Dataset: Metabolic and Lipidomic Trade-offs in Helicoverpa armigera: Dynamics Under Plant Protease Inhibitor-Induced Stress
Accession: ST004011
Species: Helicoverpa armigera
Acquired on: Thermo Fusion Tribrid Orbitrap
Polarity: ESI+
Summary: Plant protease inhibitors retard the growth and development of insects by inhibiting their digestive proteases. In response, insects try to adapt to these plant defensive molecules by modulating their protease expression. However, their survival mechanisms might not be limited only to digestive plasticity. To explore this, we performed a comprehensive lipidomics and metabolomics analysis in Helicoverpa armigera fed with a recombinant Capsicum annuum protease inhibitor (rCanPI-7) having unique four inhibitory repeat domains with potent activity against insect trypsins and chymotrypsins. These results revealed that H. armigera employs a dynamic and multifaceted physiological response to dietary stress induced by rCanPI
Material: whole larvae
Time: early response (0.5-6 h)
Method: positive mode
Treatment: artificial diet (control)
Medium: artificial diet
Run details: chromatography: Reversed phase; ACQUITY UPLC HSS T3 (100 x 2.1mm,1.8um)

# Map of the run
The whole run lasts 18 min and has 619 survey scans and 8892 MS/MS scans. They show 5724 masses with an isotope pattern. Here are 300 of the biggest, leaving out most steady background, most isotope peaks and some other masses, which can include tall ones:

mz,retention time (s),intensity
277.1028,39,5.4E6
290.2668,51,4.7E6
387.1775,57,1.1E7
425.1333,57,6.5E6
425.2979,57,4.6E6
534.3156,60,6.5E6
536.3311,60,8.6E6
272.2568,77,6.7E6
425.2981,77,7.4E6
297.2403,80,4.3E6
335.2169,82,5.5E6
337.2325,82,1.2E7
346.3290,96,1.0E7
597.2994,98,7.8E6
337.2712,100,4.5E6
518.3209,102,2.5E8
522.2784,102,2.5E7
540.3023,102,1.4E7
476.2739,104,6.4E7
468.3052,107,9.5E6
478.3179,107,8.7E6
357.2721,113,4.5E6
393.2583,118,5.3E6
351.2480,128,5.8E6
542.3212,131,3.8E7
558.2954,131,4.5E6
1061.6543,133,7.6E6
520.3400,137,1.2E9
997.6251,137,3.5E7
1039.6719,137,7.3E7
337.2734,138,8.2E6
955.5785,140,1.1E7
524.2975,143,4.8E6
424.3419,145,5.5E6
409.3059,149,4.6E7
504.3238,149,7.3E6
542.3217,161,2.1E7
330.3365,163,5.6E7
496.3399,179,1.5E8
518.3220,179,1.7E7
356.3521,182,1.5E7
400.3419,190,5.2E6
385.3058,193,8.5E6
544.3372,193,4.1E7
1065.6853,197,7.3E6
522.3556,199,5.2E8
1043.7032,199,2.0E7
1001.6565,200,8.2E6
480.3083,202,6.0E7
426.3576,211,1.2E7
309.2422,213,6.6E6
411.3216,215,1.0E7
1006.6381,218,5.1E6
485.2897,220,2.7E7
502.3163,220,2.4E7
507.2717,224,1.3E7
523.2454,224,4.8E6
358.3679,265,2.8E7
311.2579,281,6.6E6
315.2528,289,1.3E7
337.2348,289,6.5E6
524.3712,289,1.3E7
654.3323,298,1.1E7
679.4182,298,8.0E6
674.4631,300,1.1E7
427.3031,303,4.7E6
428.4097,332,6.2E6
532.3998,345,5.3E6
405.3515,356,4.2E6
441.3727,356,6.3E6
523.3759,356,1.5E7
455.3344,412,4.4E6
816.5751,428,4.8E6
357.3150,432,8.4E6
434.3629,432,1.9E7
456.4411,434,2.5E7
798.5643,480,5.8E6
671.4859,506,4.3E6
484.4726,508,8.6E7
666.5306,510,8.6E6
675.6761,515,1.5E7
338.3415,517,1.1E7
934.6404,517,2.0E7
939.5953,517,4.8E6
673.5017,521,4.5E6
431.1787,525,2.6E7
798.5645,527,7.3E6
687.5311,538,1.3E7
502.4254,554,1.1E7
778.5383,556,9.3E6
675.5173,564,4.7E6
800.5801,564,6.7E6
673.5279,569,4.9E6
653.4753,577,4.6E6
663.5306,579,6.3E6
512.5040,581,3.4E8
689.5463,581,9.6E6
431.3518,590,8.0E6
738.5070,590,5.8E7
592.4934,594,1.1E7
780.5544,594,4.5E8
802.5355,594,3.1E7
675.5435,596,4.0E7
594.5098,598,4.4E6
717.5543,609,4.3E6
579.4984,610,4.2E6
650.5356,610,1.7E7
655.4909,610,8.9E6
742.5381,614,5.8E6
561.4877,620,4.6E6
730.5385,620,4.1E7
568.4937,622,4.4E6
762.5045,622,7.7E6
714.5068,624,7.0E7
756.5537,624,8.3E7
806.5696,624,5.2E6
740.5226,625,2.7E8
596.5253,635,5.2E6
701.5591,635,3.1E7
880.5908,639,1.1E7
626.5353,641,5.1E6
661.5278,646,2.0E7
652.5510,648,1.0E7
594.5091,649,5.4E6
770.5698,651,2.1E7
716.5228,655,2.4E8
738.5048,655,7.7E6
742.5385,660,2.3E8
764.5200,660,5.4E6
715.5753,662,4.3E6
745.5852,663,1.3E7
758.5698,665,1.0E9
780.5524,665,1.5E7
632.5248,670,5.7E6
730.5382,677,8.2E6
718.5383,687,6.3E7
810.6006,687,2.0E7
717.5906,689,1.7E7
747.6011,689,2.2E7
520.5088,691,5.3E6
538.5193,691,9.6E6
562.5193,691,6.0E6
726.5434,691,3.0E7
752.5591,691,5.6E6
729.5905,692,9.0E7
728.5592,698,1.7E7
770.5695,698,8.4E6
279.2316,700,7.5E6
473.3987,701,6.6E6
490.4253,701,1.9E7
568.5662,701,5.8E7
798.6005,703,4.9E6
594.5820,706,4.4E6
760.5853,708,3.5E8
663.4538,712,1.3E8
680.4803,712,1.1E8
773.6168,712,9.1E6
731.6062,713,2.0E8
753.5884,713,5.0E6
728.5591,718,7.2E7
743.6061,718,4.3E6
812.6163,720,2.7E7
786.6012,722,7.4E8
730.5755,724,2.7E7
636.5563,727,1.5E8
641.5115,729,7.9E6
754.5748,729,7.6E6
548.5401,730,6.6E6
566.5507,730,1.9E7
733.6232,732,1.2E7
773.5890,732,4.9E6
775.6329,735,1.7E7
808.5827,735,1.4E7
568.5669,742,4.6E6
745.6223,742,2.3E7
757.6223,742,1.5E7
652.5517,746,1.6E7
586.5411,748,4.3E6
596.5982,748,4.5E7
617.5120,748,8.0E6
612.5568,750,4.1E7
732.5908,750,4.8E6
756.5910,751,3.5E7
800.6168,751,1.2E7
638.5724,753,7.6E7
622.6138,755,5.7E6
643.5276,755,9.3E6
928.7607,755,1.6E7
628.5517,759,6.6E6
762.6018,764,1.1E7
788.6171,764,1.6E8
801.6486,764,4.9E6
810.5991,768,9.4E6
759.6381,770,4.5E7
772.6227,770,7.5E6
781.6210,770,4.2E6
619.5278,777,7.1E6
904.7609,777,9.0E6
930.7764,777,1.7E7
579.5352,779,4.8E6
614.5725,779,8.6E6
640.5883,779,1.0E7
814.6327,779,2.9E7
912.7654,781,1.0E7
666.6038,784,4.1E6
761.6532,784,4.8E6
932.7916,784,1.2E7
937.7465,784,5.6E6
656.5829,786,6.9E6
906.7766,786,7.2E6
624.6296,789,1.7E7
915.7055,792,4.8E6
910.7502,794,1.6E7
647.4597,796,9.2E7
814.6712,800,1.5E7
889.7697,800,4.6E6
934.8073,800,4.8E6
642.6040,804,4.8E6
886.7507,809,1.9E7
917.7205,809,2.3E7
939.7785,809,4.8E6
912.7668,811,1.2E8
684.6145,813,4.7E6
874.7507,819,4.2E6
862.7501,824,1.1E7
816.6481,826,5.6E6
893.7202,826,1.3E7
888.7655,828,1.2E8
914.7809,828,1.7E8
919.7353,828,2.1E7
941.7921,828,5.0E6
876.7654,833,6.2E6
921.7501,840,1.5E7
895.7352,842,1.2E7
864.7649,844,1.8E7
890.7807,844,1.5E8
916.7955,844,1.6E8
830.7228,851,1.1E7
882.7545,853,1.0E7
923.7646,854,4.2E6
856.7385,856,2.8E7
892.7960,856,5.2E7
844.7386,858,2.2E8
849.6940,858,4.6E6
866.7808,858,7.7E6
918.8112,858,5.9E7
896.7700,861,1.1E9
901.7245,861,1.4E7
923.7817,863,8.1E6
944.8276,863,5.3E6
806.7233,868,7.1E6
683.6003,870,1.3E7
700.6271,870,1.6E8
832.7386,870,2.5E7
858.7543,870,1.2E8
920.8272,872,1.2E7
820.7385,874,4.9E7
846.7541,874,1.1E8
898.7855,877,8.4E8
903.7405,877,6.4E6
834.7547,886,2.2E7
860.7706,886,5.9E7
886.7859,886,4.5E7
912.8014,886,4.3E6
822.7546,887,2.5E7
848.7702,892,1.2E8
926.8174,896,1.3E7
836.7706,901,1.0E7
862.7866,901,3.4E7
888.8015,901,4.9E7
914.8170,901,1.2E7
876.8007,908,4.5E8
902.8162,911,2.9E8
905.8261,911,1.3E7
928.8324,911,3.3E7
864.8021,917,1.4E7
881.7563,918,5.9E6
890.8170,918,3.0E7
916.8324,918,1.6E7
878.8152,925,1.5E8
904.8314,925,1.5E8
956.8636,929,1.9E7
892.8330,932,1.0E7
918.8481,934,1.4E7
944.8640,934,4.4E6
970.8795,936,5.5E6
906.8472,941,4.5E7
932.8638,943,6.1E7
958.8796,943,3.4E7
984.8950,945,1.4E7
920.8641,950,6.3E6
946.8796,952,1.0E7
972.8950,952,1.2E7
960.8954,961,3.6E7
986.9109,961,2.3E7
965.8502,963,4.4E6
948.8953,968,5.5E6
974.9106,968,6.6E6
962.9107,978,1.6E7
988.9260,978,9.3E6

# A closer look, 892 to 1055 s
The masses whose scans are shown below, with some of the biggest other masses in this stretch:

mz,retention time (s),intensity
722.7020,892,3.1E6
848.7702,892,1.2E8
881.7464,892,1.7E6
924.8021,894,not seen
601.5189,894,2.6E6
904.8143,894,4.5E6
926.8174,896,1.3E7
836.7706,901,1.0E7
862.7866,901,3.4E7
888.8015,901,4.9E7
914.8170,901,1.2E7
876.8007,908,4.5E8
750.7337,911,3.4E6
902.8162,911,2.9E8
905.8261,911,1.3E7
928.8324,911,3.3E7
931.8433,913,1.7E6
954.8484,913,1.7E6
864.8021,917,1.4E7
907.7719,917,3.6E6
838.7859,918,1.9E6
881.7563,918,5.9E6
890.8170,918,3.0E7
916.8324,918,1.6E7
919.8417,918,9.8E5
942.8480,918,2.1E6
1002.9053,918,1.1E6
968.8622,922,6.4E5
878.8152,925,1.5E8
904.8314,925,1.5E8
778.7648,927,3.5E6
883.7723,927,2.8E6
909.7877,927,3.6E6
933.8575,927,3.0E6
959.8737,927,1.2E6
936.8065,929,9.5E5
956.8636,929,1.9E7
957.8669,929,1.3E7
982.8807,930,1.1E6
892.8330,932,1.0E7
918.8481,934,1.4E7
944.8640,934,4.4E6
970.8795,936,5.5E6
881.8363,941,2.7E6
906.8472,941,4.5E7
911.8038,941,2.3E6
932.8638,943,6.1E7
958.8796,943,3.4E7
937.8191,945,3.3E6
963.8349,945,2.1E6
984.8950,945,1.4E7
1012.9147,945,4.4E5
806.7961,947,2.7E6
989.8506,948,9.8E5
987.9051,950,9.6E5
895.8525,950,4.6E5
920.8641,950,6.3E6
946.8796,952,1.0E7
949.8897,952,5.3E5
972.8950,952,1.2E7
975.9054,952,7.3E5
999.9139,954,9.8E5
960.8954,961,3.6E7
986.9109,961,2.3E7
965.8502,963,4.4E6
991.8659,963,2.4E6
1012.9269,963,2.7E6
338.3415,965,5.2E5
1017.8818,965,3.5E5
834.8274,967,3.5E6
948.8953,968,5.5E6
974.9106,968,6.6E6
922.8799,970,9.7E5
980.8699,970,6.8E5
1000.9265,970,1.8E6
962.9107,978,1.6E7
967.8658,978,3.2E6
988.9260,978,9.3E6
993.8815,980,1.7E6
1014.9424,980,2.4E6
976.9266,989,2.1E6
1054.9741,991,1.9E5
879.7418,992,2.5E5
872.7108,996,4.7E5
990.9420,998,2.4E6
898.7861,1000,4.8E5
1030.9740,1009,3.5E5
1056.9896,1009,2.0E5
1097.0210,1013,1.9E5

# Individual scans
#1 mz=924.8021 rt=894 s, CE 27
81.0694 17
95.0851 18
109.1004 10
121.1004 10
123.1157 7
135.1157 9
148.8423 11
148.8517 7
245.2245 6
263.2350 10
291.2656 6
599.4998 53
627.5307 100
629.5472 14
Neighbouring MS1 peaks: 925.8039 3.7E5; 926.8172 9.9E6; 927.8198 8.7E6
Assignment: triacylglycerol; TG 56:6; C59H102O6; [M+NH4]+. Sum composition; the individual chains are not resolved.
Peaks:
81.0694 C6H9+
95.0851 C7H11+
109.1004 C8H13+
121.1004 C9H13+
123.1157 C9H15+
135.1157 C10H15+
245.2245 C18H29+
263.2350 C18H31O+
291.2656 C20H35O+
599.4998 C39H67O4+
627.5307 C41H71O4+
629.5472 C41H73O4+

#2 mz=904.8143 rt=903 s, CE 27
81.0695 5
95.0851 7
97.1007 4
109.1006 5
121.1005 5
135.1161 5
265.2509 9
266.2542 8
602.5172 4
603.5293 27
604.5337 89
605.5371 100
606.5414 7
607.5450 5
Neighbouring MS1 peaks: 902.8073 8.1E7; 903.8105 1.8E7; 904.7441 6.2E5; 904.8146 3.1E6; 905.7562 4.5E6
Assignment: Ion formula probably C57H108NO6+. The selected precursor is its M+2 isotope peak.

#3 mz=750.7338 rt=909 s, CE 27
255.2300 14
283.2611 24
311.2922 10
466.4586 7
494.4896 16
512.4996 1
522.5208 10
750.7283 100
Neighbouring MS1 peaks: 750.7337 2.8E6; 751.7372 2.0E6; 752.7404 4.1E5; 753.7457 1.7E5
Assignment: Ion formula probably C48H96NO4+.
Peaks:
255.2300 C16H31O2+
283.2611 C18H35O2+
311.2922 C20H39O2+
466.4586 C30H60NO2+
494.4896 C32H64NO2+
512.4996 C32H66NO3+
522.5208 C34H68NO2+
750.7283 C48H96NO4+ (precursor)

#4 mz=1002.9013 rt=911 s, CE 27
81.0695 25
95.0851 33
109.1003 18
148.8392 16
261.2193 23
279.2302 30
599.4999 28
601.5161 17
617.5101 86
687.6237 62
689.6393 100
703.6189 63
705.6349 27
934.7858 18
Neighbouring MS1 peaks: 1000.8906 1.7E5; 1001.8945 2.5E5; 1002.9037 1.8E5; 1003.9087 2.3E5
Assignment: Formula only (level 4): ion C63H120NO7+; adduct uncertain.
Peaks:
81.0695 C6H9+
95.0851 C7H11+
109.1003 C8H13+
261.2193 C18H29O+
279.2302 C18H31O2+
601.5161 C39H69O4+
617.5101 C39H69O5+
687.6237 C45H83O4+
689.6393 C45H85O4+
703.6189 C45H83O5+
705.6349 C45H85O5+

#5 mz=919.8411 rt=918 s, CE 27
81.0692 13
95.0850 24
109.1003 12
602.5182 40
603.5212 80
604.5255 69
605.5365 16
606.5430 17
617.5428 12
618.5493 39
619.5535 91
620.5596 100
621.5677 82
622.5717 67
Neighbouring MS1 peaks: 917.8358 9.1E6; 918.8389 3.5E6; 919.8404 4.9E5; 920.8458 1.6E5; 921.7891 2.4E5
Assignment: The ion is C57H111N2O6+. Another ion of the same compound would help confirm this.
Peaks:
81.0692 C6H9+
95.0850 C7H11+
109.1003 C8H13+
604.5255 C38H70NO4+
605.5365 C38H71NO4+•
606.5430 C38H72NO4+
617.5428 C35H73N2O6+
620.5596 C39H74NO4+
622.5717 C39H76NO4+

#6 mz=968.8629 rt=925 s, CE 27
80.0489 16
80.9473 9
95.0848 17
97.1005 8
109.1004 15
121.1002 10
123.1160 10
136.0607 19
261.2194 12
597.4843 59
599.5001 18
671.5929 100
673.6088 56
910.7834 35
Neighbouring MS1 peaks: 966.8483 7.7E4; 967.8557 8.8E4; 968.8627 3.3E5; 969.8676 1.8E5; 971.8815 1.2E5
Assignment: The ion is C62H114NO6+.
Peaks:
95.0848 C7H11+
97.1005 C7H13+
109.1004 C8H13+
121.1002 C9H13+
123.1160 C9H15+
261.2194 C18H29O+
597.4843 C39H65O4+
599.5001 C39H67O4+
671.5929 C44H79O4+
673.6088 C44H81O4+
910.7834 C58H104NO6+ (loss of C4H10)

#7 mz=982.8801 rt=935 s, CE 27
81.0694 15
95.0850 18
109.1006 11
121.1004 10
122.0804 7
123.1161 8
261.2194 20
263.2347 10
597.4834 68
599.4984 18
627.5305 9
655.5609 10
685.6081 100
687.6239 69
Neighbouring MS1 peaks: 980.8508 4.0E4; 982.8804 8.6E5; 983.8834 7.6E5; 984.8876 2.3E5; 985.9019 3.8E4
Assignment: Level 3: TG 60:5 | C63H112O6 | [M+NH4]+.
Peaks:
81.0694 C6H9+
95.0850 C7H11+
109.1006 C8H13+
121.1004 C9H13+
122.0804 C4H12NO3+
123.1161 C9H15+
261.2194 C18H29O+
263.2347 C18H31O+
597.4834 C39H65O4+
599.4984 C39H67O4+
627.5305 C41H71O4+
655.5609 C43H75O4+
685.6081 C45H81O4+
687.6239 C45H83O4+

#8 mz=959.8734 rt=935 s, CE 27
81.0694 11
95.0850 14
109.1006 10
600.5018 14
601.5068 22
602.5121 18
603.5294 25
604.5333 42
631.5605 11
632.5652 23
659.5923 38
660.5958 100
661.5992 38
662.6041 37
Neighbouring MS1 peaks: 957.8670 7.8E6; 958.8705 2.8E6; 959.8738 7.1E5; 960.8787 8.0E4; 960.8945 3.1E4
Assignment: The ion is C60H115N2O6+. Another ion of the same compound would help confirm this.
Peaks:
81.0694 C6H9+
95.0850 C7H11+
109.1006 C8H13+
602.5121 C38H68NO4+
659.5923 C43H79O4+
662.6041 C42H80NO4+

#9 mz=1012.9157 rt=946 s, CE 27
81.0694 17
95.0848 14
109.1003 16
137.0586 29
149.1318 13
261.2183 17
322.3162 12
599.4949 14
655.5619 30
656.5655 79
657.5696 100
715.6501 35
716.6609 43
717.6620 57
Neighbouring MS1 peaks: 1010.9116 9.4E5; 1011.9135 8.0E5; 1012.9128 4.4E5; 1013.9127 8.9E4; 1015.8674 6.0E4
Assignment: Ion formula probably C65H120NO6+. The selected precursor is its M+2 isotope peak.

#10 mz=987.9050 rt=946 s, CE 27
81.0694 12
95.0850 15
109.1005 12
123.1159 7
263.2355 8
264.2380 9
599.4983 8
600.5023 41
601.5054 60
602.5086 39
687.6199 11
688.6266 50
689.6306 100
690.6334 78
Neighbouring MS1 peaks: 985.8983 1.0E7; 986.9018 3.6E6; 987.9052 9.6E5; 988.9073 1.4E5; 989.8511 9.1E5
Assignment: The ion is C62H119N2O6+. Another ion of the same compound would help confirm this.
Peaks:
81.0694 C6H9+
95.0850 C7H11+
109.1005 C8H13+
123.1159 C9H15+
263.2355 C18H31O+
602.5086 C38H68NO4+
687.6199 C40H83N2O6+
690.6334 C44H84NO4+

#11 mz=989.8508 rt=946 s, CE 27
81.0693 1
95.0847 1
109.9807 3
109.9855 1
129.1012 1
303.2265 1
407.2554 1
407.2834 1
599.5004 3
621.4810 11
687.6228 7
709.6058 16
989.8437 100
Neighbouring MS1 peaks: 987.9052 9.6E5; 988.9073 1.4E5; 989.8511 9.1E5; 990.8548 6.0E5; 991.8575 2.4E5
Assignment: C63H114NaO6+; most likely C63H114O6 as [M+Na]+. No structure assigned. Class: Glycerolipids.
Peaks:
81.0693 C6H9+
95.0847 C7H11+
303.2265 C18H32NaO2+
407.2554 C27H35O3+
599.5004 C39H67O4+
621.4810 C39H66NaO4+
709.6058 C45H82NaO4+
989.8437 C63H114NaO6+ (precursor)

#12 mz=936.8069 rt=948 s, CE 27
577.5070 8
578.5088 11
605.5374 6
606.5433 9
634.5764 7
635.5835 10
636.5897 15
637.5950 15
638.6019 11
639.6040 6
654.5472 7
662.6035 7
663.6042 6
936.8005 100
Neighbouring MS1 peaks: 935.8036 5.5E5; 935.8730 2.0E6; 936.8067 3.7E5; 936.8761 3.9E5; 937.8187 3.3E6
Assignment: Ion formula probably C59H108NaO6+. The selected precursor is its M+1 isotope peak. The spectrum may be mixed.

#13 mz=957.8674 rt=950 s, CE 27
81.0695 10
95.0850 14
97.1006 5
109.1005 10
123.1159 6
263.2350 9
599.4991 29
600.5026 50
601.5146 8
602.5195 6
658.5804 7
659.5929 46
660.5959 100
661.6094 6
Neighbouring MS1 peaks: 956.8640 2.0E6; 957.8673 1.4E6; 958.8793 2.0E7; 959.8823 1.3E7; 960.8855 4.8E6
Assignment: The ion is C61H114NO6+. The selected precursor is its M+1 isotope peak.

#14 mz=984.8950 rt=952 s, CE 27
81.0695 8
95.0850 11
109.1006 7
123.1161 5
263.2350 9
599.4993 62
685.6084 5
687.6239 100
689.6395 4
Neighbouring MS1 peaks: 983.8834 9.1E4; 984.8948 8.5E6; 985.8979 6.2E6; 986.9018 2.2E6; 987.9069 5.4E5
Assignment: Comes out with scan 11, and together they fit one molecule, C63H114O6, as [M+Na]+ there and [M+NH4]+ here. Level 3: TG 60:4 | C63H114O6 | [M+NH4]+. Only the total of carbons and double bonds is known.
Peaks:
81.0695 C6H9+
95.0850 C7H11+
109.1006 C8H13+
123.1161 C9H15+
263.2350 C18H31O+
599.4993 C39H67O4+
685.6084 C45H81O4+
687.6239 C45H83O4+
689.6395 C45H85O4+

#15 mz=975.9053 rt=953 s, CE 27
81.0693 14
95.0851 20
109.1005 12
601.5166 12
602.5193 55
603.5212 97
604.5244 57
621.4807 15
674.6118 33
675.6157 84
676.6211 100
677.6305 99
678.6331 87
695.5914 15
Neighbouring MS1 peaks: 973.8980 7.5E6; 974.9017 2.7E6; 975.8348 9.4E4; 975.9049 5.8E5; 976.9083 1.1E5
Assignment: The ion is C61H119N2O6+. Another ion of the same compound would help confirm this.
Peaks:
81.0693 C6H9+
95.0851 C7H11+
109.1005 C8H13+
604.5244 C38H70NO4+
676.6211 C43H82NO4+
678.6331 C43H84NO4+
695.5914 C41H79N2O6+

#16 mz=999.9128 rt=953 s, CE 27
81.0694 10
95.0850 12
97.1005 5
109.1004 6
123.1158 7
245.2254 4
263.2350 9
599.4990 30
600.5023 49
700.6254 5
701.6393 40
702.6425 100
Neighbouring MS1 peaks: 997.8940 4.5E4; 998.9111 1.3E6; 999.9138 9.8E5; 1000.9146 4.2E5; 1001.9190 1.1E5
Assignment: The ion is C64H120NO6+. The selected precursor is its M+1 isotope peak.

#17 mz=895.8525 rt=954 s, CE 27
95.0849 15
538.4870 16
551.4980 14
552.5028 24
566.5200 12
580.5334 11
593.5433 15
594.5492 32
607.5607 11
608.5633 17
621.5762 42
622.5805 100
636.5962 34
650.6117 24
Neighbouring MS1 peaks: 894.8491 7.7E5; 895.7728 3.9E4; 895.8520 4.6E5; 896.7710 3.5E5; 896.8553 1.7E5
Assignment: The ion is C56H112NO6+. The selected precursor is its M+1 isotope peak.

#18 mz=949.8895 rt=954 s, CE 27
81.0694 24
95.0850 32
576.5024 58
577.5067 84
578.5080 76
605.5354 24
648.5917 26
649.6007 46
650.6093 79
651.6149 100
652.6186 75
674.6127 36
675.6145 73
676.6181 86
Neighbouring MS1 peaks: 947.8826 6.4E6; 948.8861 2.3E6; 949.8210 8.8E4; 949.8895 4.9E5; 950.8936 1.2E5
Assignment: The ion is C59H117N2O6+. Another ion of the same compound would help confirm this.
Peaks:
81.0694 C6H9+
95.0850 C7H11+
605.5354 C38H71NO4+•
652.6186 C41H82NO4+
675.6145 C43H81NO4+•
676.6181 C43H82NO4+

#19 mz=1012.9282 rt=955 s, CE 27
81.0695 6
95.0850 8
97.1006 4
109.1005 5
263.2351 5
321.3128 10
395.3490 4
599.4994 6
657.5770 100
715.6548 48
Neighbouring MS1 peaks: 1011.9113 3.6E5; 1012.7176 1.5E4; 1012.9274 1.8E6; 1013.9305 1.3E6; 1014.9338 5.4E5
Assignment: triacylglycerol; TG 62:4; C65H118O6; [M+NH4]+.
Peaks:
81.0695 C6H9+
95.0850 C7H11+
97.1006 C7H13+
109.1005 C8H13+
263.2351 C18H31O+
321.3128 C22H41O+
395.3490 C25H47O3+
599.4994 C39H67O4+
657.5770 C43H77O4+
715.6548 C47H87O4+

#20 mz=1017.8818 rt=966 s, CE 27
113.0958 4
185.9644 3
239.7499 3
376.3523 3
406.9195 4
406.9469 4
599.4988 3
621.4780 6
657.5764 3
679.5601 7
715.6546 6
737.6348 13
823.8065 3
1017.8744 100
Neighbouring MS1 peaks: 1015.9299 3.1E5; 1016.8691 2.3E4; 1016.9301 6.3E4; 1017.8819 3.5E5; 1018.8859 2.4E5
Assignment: Appears at about the same time as scan 19, and together they fit one molecule, C65H118O6, as [M+NH4]+ there and [M+Na]+ here. So this ion is probably C65H118NaO6+.
Peaks:
113.0958 C7H13O+
737.6348 C47H86NaO4+
823.8065 C53H107O5+
1017.8744 C65H118NaO6+ (precursor)

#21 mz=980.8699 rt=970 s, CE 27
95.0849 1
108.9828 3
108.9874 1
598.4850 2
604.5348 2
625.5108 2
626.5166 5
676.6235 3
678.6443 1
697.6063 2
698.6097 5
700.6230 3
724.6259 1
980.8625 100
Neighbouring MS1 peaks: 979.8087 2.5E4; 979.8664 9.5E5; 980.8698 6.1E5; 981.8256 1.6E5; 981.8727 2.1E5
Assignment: Ion formula probably C62H116NaO6+. The selected precursor is its M+1 isotope peak.

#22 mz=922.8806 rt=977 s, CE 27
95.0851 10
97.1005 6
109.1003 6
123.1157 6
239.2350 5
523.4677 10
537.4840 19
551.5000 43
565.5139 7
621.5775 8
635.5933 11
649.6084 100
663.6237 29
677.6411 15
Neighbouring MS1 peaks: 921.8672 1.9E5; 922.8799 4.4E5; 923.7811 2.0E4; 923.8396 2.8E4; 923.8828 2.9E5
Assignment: Lipid: TG 55:0 (C58H112O6, [M+NH4]+). Sum composition; the individual chains are not resolved.
Peaks:
95.0851 C7H11+
97.1005 C7H13+
109.1003 C8H13+
123.1157 C9H15+
239.2350 C16H31O+
523.4677 C33H63O4+
537.4840 C34H65O4+
551.5000 C35H67O4+
565.5139 C36H69O4+
621.5775 C40H77O4+
635.5933 C41H79O4+
649.6084 C42H81O4+
663.6237 C43H83O4+
677.6411 C44H85O4+

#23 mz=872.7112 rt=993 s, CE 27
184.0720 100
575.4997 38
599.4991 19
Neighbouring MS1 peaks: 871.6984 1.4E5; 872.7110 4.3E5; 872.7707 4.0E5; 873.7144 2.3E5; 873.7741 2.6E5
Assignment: C50H99NO8P+; most likely C50H98NO8P as [M+H]+. No structure assigned. Class: Glycerophospholipids.
Peaks:
184.0720 C5H15NO4P+
575.4997 C37H67O4+

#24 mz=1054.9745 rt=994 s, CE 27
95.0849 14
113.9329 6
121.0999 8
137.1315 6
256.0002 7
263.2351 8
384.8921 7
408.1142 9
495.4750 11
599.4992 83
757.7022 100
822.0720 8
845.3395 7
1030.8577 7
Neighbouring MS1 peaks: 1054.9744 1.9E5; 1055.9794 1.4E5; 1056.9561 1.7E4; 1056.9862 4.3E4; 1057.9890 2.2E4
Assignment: C68H128NO6+; most likely C68H124O6 as [M+NH4]+. No structure assigned. Class: Glycerolipids.
Peaks:
95.0849 C7H11+
121.0999 C9H13+
137.1315 C10H17+
263.2351 C18H31O+
495.4750 C32H63O3+
599.4992 C39H67O4+
757.7022 C50H93O4+

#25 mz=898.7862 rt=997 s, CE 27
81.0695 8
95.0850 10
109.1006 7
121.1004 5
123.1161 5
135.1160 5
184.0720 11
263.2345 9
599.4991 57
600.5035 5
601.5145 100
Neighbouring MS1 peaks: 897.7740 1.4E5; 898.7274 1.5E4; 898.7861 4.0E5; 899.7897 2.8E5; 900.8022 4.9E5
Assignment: C57H104NO6+; most likely C57H100O6 as [M+NH4]+. No structure assigned. Class: Glycerolipids.
Peaks:
81.0695 C6H9+
95.0850 C7H11+
109.1006 C8H13+
121.1004 C9H13+
123.1161 C9H15+
135.1160 C10H15+
263.2345 C18H31O+
599.4991 C39H67O4+
601.5145 C39H69O4+

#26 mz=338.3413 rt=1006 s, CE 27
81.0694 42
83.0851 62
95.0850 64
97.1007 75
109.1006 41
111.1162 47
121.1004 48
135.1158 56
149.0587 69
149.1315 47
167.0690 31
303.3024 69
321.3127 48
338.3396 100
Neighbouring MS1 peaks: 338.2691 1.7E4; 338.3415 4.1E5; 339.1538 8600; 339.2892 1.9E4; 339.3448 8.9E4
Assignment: Lipid FA 22:1 amide (C22H43NO, [M+H]+); chains and positions are not fixed.
Peaks:
81.0694 C6H9+
83.0851 C6H11+
95.0850 C7H11+
97.1007 C7H13+
109.1006 C8H13+
111.1162 C8H15+
121.1004 C9H13+
135.1158 C10H15+
149.1315 C11H17+
303.3024 C22H39+ (loss of H2O + NH3)
321.3127 C22H41O+ (loss of NH3)
338.3396 C22H44NO+ (precursor)

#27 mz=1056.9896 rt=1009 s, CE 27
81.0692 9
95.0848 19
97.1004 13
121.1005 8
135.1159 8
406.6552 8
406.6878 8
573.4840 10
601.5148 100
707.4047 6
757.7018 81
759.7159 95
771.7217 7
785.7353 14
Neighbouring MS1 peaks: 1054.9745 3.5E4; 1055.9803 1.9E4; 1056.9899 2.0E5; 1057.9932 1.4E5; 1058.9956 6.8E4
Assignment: Ion formula probably C68H130NO6+.
Peaks:
81.0692 C6H9+
95.0848 C7H11+
97.1004 C7H13+
121.1005 C9H13+
135.1159 C10H15+
601.5148 C39H69O4+
757.7018 C50H93O4+
759.7159 C50H95O4+
785.7353 C52H97O4+

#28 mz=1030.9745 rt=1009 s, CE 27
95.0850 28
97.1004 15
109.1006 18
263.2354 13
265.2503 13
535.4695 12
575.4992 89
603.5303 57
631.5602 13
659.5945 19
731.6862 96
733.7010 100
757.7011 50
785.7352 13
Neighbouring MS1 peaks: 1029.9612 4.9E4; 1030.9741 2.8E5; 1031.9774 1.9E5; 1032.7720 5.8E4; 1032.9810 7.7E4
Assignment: C66H128NO6+; most likely C66H124O6 as [M+NH4]+. No structure assigned.
Peaks:
95.0850 C7H11+
97.1004 C7H13+
109.1006 C8H13+
263.2354 C18H31O+
265.2503 C18H33O+
575.4992 C37H67O4+
603.5303 C39H71O4+
631.5602 C41H75O4+
659.5945 C43H79O4+
731.6862 C48H91O4+
733.7010 C48H93O4+
757.7011 C50H93O4+
785.7352 C52H97O4+

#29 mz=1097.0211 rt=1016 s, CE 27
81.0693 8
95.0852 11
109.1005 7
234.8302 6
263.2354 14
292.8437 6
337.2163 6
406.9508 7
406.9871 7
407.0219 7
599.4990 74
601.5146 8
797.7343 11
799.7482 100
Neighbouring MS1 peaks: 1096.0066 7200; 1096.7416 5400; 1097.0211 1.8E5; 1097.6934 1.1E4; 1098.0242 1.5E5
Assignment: Ion formula probably C71H134NO6+.
Peaks:
81.0693 C6H9+
95.0852 C7H11+
109.1005 C8H13+
263.2354 C18H31O+
797.7343 C53H97O4+
799.7482 C53H99O4+

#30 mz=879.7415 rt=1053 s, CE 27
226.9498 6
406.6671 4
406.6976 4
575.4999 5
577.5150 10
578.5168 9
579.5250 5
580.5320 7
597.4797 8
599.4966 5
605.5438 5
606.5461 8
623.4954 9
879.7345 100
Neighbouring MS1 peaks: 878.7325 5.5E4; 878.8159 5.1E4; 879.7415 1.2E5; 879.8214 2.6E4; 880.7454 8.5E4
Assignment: The ion is C55H100NaO6+. This scan alone may not settle the call.

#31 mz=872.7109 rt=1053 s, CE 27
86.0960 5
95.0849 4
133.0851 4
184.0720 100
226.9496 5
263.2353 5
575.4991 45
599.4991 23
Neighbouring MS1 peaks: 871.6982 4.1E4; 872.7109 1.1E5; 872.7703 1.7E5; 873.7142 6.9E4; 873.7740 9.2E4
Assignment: C50H99NO8P+; most likely C50H98NO8P as [M+H]+. No structure assigned. The spectrum may be mixed.
Peaks:
86.0960 C5H12N+
95.0849 C7H11+
184.0720 C5H15NO4P+
263.2353 C18H31O+
575.4991 C37H67O4+

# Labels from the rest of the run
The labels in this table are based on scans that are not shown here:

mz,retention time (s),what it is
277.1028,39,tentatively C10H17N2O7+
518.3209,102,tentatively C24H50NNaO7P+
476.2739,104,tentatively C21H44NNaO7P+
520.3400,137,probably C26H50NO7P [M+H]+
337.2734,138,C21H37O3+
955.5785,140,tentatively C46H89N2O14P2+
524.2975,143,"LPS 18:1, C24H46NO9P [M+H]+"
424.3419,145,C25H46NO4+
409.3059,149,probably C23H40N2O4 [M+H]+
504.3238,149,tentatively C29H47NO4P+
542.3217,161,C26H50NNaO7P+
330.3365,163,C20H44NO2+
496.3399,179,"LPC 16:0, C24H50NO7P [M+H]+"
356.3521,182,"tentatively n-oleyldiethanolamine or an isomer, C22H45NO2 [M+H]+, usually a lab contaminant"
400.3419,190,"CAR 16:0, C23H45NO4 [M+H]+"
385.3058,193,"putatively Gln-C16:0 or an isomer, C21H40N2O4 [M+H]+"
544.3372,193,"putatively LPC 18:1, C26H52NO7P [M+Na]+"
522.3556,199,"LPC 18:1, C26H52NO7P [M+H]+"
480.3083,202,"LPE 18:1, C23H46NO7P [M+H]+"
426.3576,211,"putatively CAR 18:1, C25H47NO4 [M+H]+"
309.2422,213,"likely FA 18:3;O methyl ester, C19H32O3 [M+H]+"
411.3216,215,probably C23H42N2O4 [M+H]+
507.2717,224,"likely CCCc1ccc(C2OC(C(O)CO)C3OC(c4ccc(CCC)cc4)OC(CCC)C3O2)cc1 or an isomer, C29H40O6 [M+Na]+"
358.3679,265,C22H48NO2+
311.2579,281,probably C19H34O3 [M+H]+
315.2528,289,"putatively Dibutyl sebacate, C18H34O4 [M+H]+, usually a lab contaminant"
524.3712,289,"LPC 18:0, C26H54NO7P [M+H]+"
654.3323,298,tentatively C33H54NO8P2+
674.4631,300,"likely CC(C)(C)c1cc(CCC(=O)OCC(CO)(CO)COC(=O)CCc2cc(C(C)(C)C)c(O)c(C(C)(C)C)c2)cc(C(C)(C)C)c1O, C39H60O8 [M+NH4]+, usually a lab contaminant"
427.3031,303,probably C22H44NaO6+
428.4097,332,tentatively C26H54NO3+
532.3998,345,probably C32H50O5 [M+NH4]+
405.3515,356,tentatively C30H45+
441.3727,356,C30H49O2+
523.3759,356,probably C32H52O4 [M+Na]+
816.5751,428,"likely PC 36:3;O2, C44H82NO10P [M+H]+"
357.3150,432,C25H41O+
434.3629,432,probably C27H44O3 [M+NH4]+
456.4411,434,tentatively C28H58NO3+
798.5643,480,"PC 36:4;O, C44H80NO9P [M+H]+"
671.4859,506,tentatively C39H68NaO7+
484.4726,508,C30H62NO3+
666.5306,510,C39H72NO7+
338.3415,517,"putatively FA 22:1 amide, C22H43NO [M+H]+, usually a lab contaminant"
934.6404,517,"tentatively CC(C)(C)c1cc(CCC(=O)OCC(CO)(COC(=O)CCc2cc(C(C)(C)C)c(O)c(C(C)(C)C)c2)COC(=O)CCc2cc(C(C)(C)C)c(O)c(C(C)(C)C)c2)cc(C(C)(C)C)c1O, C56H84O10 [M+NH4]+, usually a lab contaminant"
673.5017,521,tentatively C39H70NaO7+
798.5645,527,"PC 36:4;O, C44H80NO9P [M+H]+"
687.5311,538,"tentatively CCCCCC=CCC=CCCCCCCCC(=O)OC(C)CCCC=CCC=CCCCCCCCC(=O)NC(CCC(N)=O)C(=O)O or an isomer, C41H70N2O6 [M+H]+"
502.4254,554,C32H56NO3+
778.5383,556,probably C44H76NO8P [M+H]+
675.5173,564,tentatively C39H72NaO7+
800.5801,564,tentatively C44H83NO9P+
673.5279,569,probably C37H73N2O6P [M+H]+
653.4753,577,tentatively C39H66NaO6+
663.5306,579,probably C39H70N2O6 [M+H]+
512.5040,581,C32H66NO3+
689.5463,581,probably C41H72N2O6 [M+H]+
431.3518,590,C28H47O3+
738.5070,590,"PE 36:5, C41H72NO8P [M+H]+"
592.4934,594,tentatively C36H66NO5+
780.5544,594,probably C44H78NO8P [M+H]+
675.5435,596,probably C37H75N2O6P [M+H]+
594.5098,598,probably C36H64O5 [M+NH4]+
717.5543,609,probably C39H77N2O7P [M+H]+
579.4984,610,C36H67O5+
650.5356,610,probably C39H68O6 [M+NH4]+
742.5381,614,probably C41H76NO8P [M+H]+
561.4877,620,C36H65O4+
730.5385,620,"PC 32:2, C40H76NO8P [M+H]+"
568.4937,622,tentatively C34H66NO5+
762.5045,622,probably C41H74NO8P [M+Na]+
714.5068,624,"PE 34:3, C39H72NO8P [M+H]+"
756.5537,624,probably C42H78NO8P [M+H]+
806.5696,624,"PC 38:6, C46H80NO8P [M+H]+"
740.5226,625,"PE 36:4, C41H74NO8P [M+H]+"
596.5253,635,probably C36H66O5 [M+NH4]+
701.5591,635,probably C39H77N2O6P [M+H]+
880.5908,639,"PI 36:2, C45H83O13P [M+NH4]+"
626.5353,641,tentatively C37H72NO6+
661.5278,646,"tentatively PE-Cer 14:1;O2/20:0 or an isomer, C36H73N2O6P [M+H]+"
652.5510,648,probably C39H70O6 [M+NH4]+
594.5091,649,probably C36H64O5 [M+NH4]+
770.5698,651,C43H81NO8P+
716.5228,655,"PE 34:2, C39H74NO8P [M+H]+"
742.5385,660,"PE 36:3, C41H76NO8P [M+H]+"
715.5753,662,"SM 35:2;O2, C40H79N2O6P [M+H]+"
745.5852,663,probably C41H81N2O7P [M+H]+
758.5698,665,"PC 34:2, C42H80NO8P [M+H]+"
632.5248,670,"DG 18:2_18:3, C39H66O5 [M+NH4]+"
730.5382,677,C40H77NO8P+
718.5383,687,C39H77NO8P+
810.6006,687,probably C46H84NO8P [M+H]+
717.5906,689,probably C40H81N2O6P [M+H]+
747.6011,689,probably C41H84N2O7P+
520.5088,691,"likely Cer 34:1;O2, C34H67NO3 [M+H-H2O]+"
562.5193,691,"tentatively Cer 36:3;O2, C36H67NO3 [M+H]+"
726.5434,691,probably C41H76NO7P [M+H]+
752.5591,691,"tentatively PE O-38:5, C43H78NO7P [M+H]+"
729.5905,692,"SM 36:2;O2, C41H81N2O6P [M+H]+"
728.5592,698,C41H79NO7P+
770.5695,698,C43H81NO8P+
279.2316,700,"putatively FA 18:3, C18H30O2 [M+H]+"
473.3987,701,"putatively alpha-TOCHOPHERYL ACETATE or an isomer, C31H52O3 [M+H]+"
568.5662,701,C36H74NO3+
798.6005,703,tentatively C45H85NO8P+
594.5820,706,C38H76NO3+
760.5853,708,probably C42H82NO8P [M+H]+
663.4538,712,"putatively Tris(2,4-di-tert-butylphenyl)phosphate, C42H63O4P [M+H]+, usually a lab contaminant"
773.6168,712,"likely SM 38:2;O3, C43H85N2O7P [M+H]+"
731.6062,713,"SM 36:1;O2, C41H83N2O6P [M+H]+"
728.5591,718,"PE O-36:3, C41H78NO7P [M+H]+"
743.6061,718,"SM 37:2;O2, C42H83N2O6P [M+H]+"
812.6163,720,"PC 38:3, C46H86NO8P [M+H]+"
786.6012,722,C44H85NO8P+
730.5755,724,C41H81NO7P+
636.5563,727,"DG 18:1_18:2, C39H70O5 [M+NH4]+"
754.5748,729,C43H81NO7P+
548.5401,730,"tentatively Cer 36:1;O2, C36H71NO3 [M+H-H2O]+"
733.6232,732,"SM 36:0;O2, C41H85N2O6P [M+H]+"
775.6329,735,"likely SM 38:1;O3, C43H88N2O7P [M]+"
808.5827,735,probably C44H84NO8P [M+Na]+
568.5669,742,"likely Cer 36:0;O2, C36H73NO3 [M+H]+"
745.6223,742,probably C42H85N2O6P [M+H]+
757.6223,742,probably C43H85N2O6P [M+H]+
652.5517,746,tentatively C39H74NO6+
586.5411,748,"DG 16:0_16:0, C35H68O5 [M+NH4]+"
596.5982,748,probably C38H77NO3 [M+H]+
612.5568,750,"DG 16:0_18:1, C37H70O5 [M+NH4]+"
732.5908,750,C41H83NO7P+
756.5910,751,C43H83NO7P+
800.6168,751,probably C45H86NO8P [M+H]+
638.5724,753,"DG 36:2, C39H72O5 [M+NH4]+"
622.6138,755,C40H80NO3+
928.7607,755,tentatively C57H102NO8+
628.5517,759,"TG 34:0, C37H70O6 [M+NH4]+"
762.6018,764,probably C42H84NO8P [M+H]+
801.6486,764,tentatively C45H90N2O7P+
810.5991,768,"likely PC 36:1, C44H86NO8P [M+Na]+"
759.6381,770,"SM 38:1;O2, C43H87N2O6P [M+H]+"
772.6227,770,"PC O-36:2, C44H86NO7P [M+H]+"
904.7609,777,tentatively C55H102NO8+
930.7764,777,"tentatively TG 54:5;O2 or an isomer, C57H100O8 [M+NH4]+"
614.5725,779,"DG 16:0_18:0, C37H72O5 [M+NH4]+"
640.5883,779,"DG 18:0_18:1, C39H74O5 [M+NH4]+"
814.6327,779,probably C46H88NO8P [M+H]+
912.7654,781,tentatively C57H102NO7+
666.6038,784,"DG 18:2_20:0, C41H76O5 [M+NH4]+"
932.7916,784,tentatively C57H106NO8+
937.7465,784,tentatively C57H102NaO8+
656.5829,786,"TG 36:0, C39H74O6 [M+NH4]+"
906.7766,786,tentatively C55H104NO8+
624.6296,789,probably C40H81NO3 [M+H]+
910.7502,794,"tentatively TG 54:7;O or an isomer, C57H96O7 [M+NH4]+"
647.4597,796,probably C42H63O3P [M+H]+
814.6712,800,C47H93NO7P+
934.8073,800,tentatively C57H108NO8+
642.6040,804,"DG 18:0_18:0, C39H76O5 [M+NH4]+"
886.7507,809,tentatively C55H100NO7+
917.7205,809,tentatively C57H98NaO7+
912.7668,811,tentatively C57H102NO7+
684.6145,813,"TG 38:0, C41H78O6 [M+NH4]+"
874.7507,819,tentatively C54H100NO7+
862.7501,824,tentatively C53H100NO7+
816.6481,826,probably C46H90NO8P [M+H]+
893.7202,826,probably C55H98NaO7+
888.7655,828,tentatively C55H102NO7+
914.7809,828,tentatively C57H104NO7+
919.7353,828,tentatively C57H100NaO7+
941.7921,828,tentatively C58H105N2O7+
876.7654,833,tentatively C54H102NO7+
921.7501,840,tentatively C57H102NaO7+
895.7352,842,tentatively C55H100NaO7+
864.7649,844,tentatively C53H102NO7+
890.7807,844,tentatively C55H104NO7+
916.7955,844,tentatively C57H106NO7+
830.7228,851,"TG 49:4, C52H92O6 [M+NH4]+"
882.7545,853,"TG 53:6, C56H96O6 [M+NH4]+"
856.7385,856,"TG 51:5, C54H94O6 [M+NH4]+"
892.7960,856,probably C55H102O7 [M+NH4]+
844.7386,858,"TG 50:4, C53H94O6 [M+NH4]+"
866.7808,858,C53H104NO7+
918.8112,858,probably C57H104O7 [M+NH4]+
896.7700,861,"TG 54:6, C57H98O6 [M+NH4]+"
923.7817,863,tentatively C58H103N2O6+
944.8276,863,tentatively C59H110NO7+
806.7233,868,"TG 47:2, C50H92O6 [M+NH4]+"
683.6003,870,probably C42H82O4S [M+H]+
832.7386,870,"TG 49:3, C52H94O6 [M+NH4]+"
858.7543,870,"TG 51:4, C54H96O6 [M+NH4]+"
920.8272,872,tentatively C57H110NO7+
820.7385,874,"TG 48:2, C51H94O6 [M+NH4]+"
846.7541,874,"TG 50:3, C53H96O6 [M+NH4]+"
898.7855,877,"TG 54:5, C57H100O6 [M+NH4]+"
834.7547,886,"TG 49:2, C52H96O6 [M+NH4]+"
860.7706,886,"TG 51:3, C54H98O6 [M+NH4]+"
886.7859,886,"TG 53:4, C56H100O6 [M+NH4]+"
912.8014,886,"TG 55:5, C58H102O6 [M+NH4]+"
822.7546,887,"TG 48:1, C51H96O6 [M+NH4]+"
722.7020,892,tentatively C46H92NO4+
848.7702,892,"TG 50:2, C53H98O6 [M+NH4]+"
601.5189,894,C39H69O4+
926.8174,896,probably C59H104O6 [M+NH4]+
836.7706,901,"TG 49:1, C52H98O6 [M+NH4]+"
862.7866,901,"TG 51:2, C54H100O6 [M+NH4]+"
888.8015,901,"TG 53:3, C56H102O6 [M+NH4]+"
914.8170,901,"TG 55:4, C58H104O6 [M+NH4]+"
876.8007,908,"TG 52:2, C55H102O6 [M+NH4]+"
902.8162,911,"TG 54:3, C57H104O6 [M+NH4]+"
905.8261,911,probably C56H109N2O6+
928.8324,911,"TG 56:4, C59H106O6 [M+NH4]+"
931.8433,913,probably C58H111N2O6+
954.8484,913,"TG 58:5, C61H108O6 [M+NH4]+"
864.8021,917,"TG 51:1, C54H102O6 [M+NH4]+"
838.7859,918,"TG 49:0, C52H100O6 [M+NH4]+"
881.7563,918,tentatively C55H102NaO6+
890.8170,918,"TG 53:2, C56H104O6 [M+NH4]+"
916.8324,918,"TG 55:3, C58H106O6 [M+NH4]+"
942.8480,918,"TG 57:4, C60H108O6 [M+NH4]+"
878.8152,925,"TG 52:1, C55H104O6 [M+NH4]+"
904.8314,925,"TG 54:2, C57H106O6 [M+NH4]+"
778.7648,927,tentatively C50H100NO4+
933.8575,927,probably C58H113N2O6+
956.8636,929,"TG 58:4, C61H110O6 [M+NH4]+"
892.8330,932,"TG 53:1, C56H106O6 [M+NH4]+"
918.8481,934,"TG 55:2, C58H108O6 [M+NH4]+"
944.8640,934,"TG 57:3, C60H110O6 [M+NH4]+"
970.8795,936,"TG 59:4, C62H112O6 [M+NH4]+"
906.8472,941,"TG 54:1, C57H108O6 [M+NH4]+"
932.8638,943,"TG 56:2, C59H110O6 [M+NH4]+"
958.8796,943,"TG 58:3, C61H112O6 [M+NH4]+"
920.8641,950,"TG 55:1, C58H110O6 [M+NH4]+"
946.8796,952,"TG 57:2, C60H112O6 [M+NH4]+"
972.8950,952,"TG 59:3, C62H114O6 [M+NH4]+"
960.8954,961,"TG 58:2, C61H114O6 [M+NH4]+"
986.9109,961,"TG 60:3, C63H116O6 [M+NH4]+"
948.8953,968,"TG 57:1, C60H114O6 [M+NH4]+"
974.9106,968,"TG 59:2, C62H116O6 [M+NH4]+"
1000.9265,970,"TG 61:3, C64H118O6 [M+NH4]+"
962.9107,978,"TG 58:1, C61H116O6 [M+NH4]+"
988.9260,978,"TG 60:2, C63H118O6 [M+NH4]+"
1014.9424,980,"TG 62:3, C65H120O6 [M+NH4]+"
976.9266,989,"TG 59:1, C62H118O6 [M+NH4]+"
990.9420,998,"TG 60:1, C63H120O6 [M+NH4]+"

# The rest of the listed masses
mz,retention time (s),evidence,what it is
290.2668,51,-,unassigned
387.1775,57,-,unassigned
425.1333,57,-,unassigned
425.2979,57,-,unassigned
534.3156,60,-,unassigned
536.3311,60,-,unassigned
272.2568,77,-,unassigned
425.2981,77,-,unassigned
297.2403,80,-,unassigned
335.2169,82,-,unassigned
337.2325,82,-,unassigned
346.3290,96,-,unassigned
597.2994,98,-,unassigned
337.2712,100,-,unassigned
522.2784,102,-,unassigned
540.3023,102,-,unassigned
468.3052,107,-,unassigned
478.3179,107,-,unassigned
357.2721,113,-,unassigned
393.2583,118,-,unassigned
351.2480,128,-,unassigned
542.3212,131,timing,probably [M+Na]+ of the molecule that gives 520.3400 (C26H50NO7P)
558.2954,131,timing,probably [M+K]+ of the molecule that gives 520.3400 (C26H50NO7P)
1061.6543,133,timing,probably [2M+Na]+ of the molecule that gives 520.3400 (C26H50NO7P)
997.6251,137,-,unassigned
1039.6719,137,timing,probably [2M+H]+ of the molecule that gives 520.3400 (C26H50NO7P)
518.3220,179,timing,probably [M+Na]+ of the molecule that gives 496.3399 (LPC 16:0)
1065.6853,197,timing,probably [2M+Na]+ of the molecule that gives 522.3556 (LPC 18:1)
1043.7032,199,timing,probably [2M+H]+ of the molecule that gives 522.3556 (LPC 18:1)
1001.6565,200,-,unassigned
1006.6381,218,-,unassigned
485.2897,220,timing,probably [M+H]+ of the molecule that gives 507.2717 (C29H40O6)
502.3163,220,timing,probably [M+NH4]+ of the molecule that gives 507.2717 (C29H40O6)
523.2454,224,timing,probably [M+K]+ of the molecule that gives 507.2717 (C29H40O6)
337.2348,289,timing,"probably [M+Na]+ of the molecule that gives 315.2528 (putatively Dibutyl sebacate), usually a lab contaminant"
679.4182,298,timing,"probably [M+Na]+ of the molecule that gives 674.4631 (C39H60O8), usually a lab contaminant"
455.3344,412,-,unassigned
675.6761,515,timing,"probably [2M+H]+ of the molecule that gives 338.3415 (putatively FA 22:1 amide), usually a lab contaminant"
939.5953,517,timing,"probably [M+Na]+ of the molecule that gives 934.6404 (C56H84O10), usually a lab contaminant"
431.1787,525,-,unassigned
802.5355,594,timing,probably [M+Na]+ of the molecule that gives 780.5544 (C44H78NO8P)
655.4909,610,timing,probably [M+Na]+ of the molecule that gives 650.5356 (C39H68O6)
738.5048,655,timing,probably [M+Na]+ of the molecule that gives 716.5228 (PE 34:2)
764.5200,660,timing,probably [M+Na]+ of the molecule that gives 742.5385 (PE 36:3)
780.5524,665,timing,probably [M+Na]+ of the molecule that gives 758.5698 (PC 34:2)
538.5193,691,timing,probably [M+H]+ of the molecule that gives 520.5088 (likely Cer 34:1;O2)
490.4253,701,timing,probably [M+NH4]+ of the molecule that gives 473.3987 (putatively alpha-TOCHOPHERYL ACETATE or an isomer)
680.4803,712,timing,"probably [M+NH4]+ of the molecule that gives 663.4538 (putatively Tris(2,4-di-tert-butylphenyl)phosphate), usually a lab contaminant"
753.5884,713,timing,probably [M+Na]+ of the molecule that gives 731.6062 (SM 36:1;O2)
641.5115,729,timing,probably [M+Na]+ of the molecule that gives 636.5563 (DG 18:1_18:2)
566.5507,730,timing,probably [M+H]+ of the molecule that gives 548.5401 (tentatively Cer 36:1;O2)
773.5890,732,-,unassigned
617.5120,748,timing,probably [M+Na]+ of the molecule that gives 612.5568 (DG 16:0_18:1)
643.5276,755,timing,probably [M+Na]+ of the molecule that gives 638.5724 (DG 36:2)
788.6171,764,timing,probably [M+H]+ of the molecule that gives 810.5991 (likely PC 36:1)
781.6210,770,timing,probably [M+Na]+ of the molecule that gives 759.6381 (SM 38:1;O2)
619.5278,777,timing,probably [M+Na]+ of the molecule that gives 614.5725 (DG 16:0_18:0)
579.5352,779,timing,probably [M+H-H2O]+ of the molecule that gives 614.5725 (DG 16:0_18:0)
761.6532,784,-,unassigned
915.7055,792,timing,probably [M+Na]+ of the molecule that gives 910.7502 (tentatively TG 54:7;O or an isomer)
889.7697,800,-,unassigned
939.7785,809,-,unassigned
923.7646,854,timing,probably [M+Na]+ of the molecule that gives 918.8112 (C57H104O7)
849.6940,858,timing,probably [M+Na]+ of the molecule that gives 844.7386 (TG 50:4)
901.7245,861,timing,probably [M+Na]+ of the molecule that gives 896.7700 (TG 54:6)
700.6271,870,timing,probably [M+NH4]+ of the molecule that gives 683.6003 (C42H82O4S)
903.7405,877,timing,probably [M+Na]+ of the molecule that gives 898.7855 (TG 54:5)
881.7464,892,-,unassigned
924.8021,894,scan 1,"TG 56:6, C59H102O6 [M+NH4]+ (not in the survey scan, so doubtful)"
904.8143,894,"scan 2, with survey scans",probably an isotope peak of 903.8105
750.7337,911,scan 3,tentatively C48H96NO4+
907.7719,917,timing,probably [M+Na]+ of the molecule that gives 902.8162 (TG 54:3)
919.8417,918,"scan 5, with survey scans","probably an isotope peak of 916.8324, and not the ion that its scan alone suggests"
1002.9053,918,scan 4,C63H120NO7+
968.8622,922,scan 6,C62H114NO6+
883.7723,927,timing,probably [M+Na]+ of the molecule that gives 878.8152 (TG 52:1)
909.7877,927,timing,probably [M+Na]+ of the molecule that gives 904.8314 (TG 54:2)
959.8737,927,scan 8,probably C60H115N2O6+
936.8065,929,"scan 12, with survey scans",probably an isotope peak of 935.8033
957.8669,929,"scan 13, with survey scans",probably an isotope peak of 956.8636
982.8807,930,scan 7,"TG 60:5, C63H112O6 [M+NH4]+"
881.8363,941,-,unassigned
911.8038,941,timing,probably [M+Na]+ of the molecule that gives 906.8472 (TG 54:1)
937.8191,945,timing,probably [M+Na]+ of the molecule that gives 932.8638 (TG 56:2)
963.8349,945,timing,probably [M+Na]+ of the molecule that gives 958.8796 (TG 58:3)
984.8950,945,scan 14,"TG 60:4, C63H114O6 [M+NH4]+"
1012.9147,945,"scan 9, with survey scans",probably an isotope peak of 1010.9116
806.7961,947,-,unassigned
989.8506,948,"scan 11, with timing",probably [M+Na]+ of the molecule that gives 984.8950 (TG 60:4)
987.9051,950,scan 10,probably C62H119N2O6+
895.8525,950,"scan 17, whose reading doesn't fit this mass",unassigned
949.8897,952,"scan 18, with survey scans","probably an isotope peak of 946.8796, and not the ion that its scan alone suggests"
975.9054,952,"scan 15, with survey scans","probably an isotope peak of 972.8950, and not the ion that its scan alone suggests"
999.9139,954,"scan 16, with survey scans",probably an isotope peak of 998.9112
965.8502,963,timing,probably [M+Na]+ of the molecule that gives 960.8954 (TG 58:2)
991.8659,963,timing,probably [M+Na]+ of the molecule that gives 986.9109 (TG 60:3)
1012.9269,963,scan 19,"TG 62:4, C65H118O6 [M+NH4]+"
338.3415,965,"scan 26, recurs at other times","FA 22:1 amide, C22H43NO [M+H]+, usually a lab contaminant (perhaps background, or a peak's tail)"
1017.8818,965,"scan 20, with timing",probably [M+Na]+ of the molecule that gives 1012.9269 (TG 62:4)
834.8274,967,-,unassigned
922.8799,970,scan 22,"TG 55:0, C58H112O6 [M+NH4]+"
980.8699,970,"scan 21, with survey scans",probably an isotope peak of 979.8663
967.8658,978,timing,probably [M+Na]+ of the molecule that gives 962.9107 (TG 58:1)
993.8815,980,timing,probably [M+Na]+ of the molecule that gives 988.9260 (TG 60:2)
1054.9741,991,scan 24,probably C68H124O6 [M+NH4]+
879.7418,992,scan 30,probably C55H100NaO6+
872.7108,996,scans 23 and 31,probably C50H98NO8P [M+H]+
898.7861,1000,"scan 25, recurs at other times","probably C57H100O6 [M+NH4]+ (perhaps background, or a peak's tail)"
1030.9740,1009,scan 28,probably C66H124O6 [M+NH4]+
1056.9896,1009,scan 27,tentatively C68H130NO6+
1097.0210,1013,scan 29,tentatively C71H134NO6+

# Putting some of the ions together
- At 137 s, 5 masses probably come from one molecule, C26H50NO7P: 520.3400 [M+H]+, 542.3212 [M+Na]+, 558.2954 [M+K]+, 1039.6719 [2M+H]+ and 1061.6543 [2M+Na]+.
- At 179 s, 2 masses probably come from one molecule, LPC 16:0 (C24H50NO7P): 496.3399 [M+H]+ and 518.3220 [M+Na]+.
- At 199 s, 3 masses probably come from one molecule, LPC 18:1 (C26H52NO7P): 522.3556 [M+H]+, 1043.7032 [2M+H]+ and 1065.6853 [2M+Na]+.
- At 224 s, 4 masses probably come from one molecule, likely CCCc1ccc(C2OC(C(O)CO)C3OC(c4ccc(CCC)cc4)OC(CCC)C3O2)cc1 or an isomer (C29H40O6): 507.2717 [M+Na]+, 485.2897 [M+H]+, 502.3163 [M+NH4]+ and 523.2454 [M+K]+.
- At 289 s, 2 masses probably come from one molecule, putatively Dibutyl sebacate (C18H34O4), usually a lab contaminant: 315.2528 [M+H]+ and 337.2348 [M+Na]+.
- At 300 s, 2 masses probably come from one molecule, likely CC(C)(C)c1cc(CCC(=O)OCC(CO)(CO)COC(=O)CCc2cc(C(C)(C)C)c(O)c(C(C)(C)C)c2)cc(C(C)(C)C)c1O (C39H60O8), usually a lab contaminant: 674.4631 [M+NH4]+ and 679.4182 [M+Na]+.
- At 517 s, 2 masses probably come from one molecule, putatively FA 22:1 amide (C22H43NO), usually a lab contaminant: 338.3415 [M+H]+ and 675.6761 [2M+H]+.
- At 517 s, 2 masses probably come from one molecule, tentatively CC(C)(C)c1cc(CCC(=O)OCC(CO)(COC(=O)CCc2cc(C(C)(C)C)c(O)c(C(C)(C)C)c2)COC(=O)CCc2cc(C(C)(C)C)c(O)c(C(C)(C)C)c2)cc(C(C)(C)C)c1O (C56H84O10), usually a lab contaminant: 934.6404 [M+NH4]+ and 939.5953 [M+Na]+.
- At 594 s, 2 masses probably come from one molecule, C44H78NO8P: 780.5544 [M+H]+ and 802.5355 [M+Na]+.
- At 610 s, 2 masses probably come from one molecule, C39H68O6: 650.5356 [M+NH4]+ and 655.4909 [M+Na]+.
- At 655 s, 2 masses probably come from one molecule, PE 34:2 (C39H74NO8P): 716.5228 [M+H]+ and 738.5048 [M+Na]+.
- At 660 s, 2 masses probably come from one molecule, PE 36:3 (C41H76NO8P): 742.5385 [M+H]+ and 764.5200 [M+Na]+.
- At 665 s, 2 masses probably come from one molecule, PC 34:2 (C42H80NO8P): 758.5698 [M+H]+ and 780.5524 [M+Na]+.
- At 691 s, 2 masses probably come from one molecule, likely Cer 34:1;O2 (C34H67NO3): 520.5088 [M+H-H2O]+ and 538.5193 [M+H]+.
- At 701 s, 2 masses probably come from one molecule, putatively alpha-TOCHOPHERYL ACETATE or an isomer (C31H52O3): 473.3987 [M+H]+ and 490.4253 [M+NH4]+.
- At 712 s, 2 masses probably come from one molecule, putatively Tris(2,4-di-tert-butylphenyl)phosphate (C42H63O4P), usually a lab contaminant: 663.4538 [M+H]+ and 680.4803 [M+NH4]+.
- At 713 s, 2 masses probably come from one molecule, SM 36:1;O2 (C41H83N2O6P): 731.6062 [M+H]+ and 753.5884 [M+Na]+.
- At 727 s, 2 masses probably come from one molecule, DG 18:1_18:2 (C39H70O5): 636.5563 [M+NH4]+ and 641.5115 [M+Na]+.
- At 730 s, 2 masses probably come from one molecule, tentatively Cer 36:1;O2 (C36H71NO3): 548.5401 [M+H-H2O]+ and 566.5507 [M+H]+.
- At 750 s, 2 masses probably come from one molecule, DG 16:0_18:1 (C37H70O5): 612.5568 [M+NH4]+ and 617.5120 [M+Na]+.
- At 753 s, 2 masses probably come from one molecule, DG 36:2 (C39H72O5): 638.5724 [M+NH4]+ and 643.5276 [M+Na]+.
- At 768 s, 2 masses probably come from one molecule, likely PC 36:1 (C44H86NO8P): 810.5991 [M+Na]+ and 788.6171 [M+H]+.
- At 770 s, 2 masses probably come from one molecule, SM 38:1;O2 (C43H87N2O6P): 759.6381 [M+H]+ and 781.6210 [M+Na]+.
- At 779 s, 3 masses probably come from one molecule, DG 16:0_18:0 (C37H72O5): 614.5725 [M+NH4]+, 619.5278 [M+Na]+ and 579.5352 [M+H-H2O]+.
- At 794 s, 2 masses probably come from one molecule, tentatively TG 54:7;O or an isomer (C57H96O7): 910.7502 [M+NH4]+ and 915.7055 [M+Na]+.
- At 858 s, 2 masses probably come from one molecule, TG 50:4 (C53H94O6): 844.7386 [M+NH4]+ and 849.6940 [M+Na]+.
- At 858 s, 2 masses probably come from one molecule, C57H104O7: 918.8112 [M+NH4]+ and 923.7646 [M+Na]+.
- At 861 s, 2 masses probably come from one molecule, TG 54:6 (C57H98O6): 896.7700 [M+NH4]+ and 901.7245 [M+Na]+.
- At 870 s, 2 masses probably come from one molecule, C42H82O4S: 683.6003 [M+H]+ and 700.6271 [M+NH4]+.
- At 877 s, 2 masses probably come from one molecule, TG 54:5 (C57H100O6): 898.7855 [M+NH4]+ and 903.7405 [M+Na]+.
- At 911 s, 2 masses probably come from one molecule, TG 54:3 (C57H104O6): 902.8162 [M+NH4]+ and 907.7719 [M+Na]+.
- At 925 s, 2 masses probably come from one molecule, TG 54:2 (C57H106O6): 904.8314 [M+NH4]+ and 909.7877 [M+Na]+.
- At 925 s, 2 masses probably come from one molecule, TG 52:1 (C55H104O6): 878.8152 [M+NH4]+ and 883.7723 [M+Na]+.
- At 941 s, 2 masses probably come from one molecule, TG 54:1 (C57H108O6): 906.8472 [M+NH4]+ and 911.8038 [M+Na]+.
- At 943 s, 2 masses probably come from one molecule, TG 56:2 (C59H110O6): 932.8638 [M+NH4]+ and 937.8191 [M+Na]+.
- At 943 s, 2 masses probably come from one molecule, TG 58:3 (C61H112O6): 958.8796 [M+NH4]+ and 963.8349 [M+Na]+.
- At 945 s, 2 masses probably come from one molecule, TG 60:4 (C63H114O6): 984.8950 [M+NH4]+ and 989.8506 [M+Na]+.
- At 961 s, 2 masses probably come from one molecule, TG 58:2 (C61H114O6): 960.8954 [M+NH4]+ and 965.8502 [M+Na]+.
- At 961 s, 2 masses probably come from one molecule, TG 60:3 (C63H116O6): 986.9109 [M+NH4]+ and 991.8659 [M+Na]+.
- At 963 s, 2 masses probably come from one molecule, TG 62:4 (C65H118O6): 1012.9269 [M+NH4]+ and 1017.8818 [M+Na]+.
- At 978 s, 2 masses probably come from one molecule, TG 58:1 (C61H116O6): 962.9107 [M+NH4]+ and 967.8658 [M+Na]+.
- At 978 s, 2 masses probably come from one molecule, TG 60:2 (C63H118O6): 988.9260 [M+NH4]+ and 993.8815 [M+Na]+.